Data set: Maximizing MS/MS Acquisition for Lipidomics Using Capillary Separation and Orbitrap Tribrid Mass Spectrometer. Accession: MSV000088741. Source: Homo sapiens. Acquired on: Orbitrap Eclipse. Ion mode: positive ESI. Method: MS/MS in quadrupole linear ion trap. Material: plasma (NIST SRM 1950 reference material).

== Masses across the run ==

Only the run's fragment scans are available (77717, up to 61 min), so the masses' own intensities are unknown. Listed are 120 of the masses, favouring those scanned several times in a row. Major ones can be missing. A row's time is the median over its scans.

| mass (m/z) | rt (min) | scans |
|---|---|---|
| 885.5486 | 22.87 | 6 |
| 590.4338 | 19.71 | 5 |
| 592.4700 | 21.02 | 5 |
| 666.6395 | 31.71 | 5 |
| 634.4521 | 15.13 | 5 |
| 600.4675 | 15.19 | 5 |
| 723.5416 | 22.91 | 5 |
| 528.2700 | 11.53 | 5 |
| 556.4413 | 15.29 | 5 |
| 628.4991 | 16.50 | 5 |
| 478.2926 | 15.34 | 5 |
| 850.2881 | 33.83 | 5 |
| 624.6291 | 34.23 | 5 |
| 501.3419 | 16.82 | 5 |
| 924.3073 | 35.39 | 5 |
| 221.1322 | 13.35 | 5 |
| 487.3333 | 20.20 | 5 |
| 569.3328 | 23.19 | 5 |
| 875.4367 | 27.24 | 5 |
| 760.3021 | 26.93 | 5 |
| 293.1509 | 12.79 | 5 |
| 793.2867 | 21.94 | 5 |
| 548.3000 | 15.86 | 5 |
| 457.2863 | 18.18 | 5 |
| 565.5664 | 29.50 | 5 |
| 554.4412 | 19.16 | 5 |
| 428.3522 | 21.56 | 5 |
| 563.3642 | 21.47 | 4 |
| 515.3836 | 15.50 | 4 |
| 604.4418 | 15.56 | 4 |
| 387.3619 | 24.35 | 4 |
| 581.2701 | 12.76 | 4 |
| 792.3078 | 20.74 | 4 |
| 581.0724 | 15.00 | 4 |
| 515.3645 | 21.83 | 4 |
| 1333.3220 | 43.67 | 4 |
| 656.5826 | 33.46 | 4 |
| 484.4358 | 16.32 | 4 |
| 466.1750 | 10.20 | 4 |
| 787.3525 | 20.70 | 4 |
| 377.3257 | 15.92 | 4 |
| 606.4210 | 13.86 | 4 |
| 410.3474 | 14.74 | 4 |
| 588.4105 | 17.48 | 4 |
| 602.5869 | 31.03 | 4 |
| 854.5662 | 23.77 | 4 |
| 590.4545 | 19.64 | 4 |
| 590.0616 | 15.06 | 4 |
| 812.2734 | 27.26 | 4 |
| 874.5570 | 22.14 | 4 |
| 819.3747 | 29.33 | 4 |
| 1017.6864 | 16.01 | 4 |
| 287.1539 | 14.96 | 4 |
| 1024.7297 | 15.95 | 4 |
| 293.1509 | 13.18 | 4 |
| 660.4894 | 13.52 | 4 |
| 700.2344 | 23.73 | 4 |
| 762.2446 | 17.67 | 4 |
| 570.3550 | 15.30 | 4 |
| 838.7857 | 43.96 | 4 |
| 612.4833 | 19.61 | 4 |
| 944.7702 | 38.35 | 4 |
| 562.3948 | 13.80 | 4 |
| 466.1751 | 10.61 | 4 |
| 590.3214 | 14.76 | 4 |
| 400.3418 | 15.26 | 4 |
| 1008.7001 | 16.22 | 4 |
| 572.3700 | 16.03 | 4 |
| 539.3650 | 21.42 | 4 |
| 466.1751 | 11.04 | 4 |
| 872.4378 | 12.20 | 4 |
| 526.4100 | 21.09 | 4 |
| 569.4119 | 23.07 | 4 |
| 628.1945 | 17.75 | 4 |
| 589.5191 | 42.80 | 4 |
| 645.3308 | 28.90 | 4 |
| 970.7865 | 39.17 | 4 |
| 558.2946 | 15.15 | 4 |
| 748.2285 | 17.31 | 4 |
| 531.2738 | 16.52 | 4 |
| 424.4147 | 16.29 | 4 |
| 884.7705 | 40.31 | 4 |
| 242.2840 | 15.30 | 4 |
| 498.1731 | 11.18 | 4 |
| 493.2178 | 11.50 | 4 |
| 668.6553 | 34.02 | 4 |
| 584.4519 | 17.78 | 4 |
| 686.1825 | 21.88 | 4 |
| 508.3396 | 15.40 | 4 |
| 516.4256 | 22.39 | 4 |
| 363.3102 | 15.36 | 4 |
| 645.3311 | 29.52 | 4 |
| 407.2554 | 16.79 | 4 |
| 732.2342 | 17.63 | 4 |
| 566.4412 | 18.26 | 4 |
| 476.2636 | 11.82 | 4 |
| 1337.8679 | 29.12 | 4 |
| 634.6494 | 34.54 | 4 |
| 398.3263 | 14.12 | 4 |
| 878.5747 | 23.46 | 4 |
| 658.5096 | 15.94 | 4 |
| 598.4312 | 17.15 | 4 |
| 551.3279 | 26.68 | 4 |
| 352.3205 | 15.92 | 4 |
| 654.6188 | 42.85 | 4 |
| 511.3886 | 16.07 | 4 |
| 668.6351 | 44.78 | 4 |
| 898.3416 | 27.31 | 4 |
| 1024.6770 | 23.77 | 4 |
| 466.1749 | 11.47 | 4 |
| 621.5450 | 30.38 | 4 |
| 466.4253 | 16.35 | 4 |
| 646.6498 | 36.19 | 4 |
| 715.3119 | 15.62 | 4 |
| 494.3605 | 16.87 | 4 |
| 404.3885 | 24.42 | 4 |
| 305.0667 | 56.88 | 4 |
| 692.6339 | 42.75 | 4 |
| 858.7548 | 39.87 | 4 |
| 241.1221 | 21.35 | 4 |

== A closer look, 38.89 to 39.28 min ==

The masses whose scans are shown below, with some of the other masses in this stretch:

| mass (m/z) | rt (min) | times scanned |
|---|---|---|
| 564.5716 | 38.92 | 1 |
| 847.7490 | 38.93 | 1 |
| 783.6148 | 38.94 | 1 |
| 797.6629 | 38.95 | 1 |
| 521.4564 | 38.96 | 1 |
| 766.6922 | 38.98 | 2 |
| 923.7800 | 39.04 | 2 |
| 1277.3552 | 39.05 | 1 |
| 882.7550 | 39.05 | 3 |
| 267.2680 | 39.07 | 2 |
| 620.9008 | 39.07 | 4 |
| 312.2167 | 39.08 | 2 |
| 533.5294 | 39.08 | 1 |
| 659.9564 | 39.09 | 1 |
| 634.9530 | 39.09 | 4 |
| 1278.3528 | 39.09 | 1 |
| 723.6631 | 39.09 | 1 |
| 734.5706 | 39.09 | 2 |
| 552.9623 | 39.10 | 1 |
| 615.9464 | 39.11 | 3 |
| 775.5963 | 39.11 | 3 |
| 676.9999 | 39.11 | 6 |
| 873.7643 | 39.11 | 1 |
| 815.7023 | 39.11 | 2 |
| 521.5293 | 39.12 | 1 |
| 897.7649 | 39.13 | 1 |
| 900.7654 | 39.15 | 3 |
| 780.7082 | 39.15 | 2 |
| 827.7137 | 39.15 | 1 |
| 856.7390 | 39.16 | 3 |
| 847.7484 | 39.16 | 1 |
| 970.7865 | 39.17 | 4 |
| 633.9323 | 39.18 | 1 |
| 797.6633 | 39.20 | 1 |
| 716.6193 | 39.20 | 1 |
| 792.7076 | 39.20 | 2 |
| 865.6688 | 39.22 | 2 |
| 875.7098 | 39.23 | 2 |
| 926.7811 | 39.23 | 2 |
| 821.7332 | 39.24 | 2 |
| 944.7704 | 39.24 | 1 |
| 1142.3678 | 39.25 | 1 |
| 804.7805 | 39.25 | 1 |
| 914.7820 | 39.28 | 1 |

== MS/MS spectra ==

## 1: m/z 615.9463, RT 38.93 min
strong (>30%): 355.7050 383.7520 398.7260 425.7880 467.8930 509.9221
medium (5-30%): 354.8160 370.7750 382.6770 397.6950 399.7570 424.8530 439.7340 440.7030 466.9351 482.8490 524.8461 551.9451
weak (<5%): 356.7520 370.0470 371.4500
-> Reads as inorganic or metal-containing ion.

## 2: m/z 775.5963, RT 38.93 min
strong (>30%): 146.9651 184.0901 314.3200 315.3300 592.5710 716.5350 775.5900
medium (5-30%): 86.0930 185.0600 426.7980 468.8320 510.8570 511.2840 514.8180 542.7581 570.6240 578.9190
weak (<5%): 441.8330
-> Ion formula probably C42H84N2O8P+.

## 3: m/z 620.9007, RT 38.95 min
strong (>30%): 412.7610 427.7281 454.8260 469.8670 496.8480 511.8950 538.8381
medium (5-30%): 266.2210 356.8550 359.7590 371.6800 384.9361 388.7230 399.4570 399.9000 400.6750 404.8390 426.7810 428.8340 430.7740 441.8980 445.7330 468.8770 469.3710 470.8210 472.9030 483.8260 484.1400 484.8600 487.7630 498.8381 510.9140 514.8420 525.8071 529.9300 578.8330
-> Reads as inorganic or metal-containing ion.

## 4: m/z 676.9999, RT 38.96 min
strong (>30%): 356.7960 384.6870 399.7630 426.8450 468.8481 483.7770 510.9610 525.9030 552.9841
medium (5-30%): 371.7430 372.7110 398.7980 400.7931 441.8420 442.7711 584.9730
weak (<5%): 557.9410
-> Reads as inorganic or metal-containing ion.

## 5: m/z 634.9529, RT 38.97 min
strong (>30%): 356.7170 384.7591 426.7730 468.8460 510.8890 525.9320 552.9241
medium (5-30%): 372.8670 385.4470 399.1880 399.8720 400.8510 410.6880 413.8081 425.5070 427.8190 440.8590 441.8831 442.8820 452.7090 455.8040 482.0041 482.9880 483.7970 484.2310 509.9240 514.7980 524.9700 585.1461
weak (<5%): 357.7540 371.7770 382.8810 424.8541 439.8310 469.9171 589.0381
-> Reads as inorganic or metal-containing ion.

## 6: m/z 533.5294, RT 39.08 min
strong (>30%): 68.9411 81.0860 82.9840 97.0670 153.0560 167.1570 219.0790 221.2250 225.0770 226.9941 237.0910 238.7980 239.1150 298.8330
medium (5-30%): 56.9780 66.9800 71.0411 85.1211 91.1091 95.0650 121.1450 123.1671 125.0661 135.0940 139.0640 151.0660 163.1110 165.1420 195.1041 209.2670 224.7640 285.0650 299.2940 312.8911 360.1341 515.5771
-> Ion formula probably C36H69O2+. Some main peaks are unassigned, so the spectrum may be mixed.

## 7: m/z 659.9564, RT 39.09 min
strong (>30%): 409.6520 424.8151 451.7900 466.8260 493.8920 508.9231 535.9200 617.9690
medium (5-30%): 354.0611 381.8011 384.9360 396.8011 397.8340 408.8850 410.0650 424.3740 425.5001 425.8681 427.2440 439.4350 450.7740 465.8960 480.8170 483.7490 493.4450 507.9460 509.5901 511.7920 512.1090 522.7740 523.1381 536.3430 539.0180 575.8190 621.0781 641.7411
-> Reads as inorganic or metal-containing ion.

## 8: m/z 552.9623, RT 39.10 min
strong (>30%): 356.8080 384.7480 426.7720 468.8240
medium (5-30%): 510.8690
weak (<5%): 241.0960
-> Reads as inorganic or metal-containing ion.

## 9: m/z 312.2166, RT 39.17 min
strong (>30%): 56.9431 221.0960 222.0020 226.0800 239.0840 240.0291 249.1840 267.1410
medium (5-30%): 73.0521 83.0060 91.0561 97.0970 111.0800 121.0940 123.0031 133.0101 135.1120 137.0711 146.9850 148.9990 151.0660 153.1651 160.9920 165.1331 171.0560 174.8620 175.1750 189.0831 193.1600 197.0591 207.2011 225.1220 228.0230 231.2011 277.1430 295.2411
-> Ion formula probably C17H30NO4+. This scan alone may not settle the call. Some main peaks are unassigned, so the spectrum may be mixed.

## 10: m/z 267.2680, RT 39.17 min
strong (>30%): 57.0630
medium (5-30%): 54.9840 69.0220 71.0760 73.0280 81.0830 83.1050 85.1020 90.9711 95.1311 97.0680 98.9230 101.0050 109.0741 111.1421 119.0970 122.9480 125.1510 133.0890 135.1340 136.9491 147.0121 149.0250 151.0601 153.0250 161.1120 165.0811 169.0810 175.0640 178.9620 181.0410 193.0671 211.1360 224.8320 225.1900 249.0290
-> Not annotated.

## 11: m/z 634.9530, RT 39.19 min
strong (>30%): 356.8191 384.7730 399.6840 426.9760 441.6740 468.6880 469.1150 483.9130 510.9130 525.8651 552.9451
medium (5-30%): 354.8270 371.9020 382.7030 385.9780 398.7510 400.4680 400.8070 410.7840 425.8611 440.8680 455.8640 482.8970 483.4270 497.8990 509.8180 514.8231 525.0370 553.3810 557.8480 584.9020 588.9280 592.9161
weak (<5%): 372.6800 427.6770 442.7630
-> Reads as inorganic or metal-containing ion.

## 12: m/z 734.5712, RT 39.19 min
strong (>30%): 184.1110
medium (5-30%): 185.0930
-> Assigned ions: 185.0930 C6H18O4P+, 184.1110 C13H14N+. Ion formula probably C40H81NO8P+.

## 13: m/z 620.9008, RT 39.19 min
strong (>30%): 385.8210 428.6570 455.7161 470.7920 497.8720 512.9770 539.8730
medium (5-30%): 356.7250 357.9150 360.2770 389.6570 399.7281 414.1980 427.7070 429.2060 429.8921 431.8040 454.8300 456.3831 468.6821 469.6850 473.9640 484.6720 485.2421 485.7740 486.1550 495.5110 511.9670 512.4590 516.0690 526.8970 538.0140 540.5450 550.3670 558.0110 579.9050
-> Reads as inorganic or metal-containing ion.

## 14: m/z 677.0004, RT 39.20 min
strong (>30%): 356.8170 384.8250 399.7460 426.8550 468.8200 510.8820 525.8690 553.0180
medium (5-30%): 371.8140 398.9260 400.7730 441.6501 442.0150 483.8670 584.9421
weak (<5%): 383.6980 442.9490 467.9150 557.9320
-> Reads as inorganic or metal-containing ion.

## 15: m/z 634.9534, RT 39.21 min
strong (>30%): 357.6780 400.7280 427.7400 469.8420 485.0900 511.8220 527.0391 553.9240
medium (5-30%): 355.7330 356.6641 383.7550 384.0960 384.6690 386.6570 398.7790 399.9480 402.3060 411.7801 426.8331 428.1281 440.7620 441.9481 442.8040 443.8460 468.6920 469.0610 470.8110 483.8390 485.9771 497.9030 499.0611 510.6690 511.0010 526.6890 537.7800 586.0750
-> Reads as inorganic or metal-containing ion.

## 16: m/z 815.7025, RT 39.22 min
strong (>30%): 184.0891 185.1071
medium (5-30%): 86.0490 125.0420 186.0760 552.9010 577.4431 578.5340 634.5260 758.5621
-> Probably SM 42:1;O2, C47H95N2O6P, as [M+H]+. This scan alone may not settle the call.

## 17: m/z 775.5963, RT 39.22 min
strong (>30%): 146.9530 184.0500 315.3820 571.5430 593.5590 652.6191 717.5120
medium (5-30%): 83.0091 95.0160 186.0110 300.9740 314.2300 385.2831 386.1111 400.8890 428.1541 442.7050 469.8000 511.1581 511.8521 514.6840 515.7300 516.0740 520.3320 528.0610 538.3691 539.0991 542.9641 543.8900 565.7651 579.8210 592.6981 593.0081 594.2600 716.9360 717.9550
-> Peaks explained: 593.5590 C37H73N2O3+, 571.5430 C39H71O2+, 385.2831 C24H37N2O2+. Probably PC 34:2, C42H80NO8P, as [M+NH4]+.

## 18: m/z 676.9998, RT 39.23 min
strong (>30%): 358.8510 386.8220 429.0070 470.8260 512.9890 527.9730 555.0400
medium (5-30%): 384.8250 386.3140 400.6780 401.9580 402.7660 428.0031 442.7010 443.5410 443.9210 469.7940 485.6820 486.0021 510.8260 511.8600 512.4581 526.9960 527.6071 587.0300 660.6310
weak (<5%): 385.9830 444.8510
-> Reads as inorganic or metal-containing ion.

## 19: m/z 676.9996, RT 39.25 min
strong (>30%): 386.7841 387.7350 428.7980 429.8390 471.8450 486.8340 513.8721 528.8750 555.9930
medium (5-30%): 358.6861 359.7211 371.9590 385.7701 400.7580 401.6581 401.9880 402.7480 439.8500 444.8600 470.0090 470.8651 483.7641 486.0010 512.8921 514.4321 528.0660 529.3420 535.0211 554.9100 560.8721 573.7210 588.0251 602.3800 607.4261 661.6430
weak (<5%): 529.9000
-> Reads as inorganic or metal-containing ion.

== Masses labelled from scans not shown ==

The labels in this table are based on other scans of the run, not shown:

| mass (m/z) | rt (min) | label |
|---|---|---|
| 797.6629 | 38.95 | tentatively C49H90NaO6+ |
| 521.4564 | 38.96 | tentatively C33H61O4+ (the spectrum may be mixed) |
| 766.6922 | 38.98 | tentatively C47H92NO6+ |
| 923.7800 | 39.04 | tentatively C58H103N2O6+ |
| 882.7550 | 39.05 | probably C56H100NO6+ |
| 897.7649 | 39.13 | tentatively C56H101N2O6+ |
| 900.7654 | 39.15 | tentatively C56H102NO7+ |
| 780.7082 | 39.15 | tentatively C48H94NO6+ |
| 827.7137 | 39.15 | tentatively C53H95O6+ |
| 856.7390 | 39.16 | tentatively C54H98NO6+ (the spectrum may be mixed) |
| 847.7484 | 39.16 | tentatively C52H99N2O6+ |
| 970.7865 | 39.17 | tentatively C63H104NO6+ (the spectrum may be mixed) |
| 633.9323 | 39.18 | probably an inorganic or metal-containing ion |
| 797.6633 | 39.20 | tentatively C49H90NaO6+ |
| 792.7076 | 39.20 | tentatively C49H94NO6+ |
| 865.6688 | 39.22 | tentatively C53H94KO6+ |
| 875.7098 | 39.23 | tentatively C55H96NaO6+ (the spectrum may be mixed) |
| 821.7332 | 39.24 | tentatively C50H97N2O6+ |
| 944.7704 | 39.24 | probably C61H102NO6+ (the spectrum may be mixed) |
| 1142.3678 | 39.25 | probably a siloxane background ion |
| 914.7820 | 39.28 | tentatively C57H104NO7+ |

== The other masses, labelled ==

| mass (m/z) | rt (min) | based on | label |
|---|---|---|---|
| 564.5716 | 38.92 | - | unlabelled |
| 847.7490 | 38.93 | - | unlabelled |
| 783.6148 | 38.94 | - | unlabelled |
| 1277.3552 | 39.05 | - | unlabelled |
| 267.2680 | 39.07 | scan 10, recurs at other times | unlabelled (perhaps background, or a peak's tail) |
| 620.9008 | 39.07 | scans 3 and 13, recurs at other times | probably an inorganic or metal-containing ion (perhaps background, or a peak's tail) |
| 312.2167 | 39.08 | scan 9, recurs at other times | tentatively C17H30NO4+ (the spectrum may be mixed) (perhaps background, or a peak's tail) |
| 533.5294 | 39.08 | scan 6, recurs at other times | tentatively C36H69O2+ (the spectrum may be mixed) (perhaps background, or a peak's tail) |
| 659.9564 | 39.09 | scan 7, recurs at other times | probably an inorganic or metal-containing ion (perhaps background, or a peak's tail) |
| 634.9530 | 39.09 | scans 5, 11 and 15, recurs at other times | probably an inorganic or metal-containing ion (perhaps background, or a peak's tail) |
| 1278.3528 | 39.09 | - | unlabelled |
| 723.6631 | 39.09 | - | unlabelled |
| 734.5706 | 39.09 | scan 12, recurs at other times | tentatively C40H81NO8P+ (perhaps background, or a peak's tail) |
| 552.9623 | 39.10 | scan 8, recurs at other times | probably an inorganic or metal-containing ion (perhaps background, or a peak's tail) |
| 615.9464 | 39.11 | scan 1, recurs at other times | probably an inorganic or metal-containing ion (perhaps background, or a peak's tail) |
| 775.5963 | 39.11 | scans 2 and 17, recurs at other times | likely PC 34:2, C42H80NO8P [M+NH4]+ (perhaps background, or a peak's tail) |
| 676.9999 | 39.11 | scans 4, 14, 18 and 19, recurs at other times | probably an inorganic or metal-containing ion (perhaps background, or a peak's tail) |
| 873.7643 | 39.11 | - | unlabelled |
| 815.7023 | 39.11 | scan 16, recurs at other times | likely SM 42:1;O2, C47H95N2O6P [M+H]+ (perhaps background, or a peak's tail) |
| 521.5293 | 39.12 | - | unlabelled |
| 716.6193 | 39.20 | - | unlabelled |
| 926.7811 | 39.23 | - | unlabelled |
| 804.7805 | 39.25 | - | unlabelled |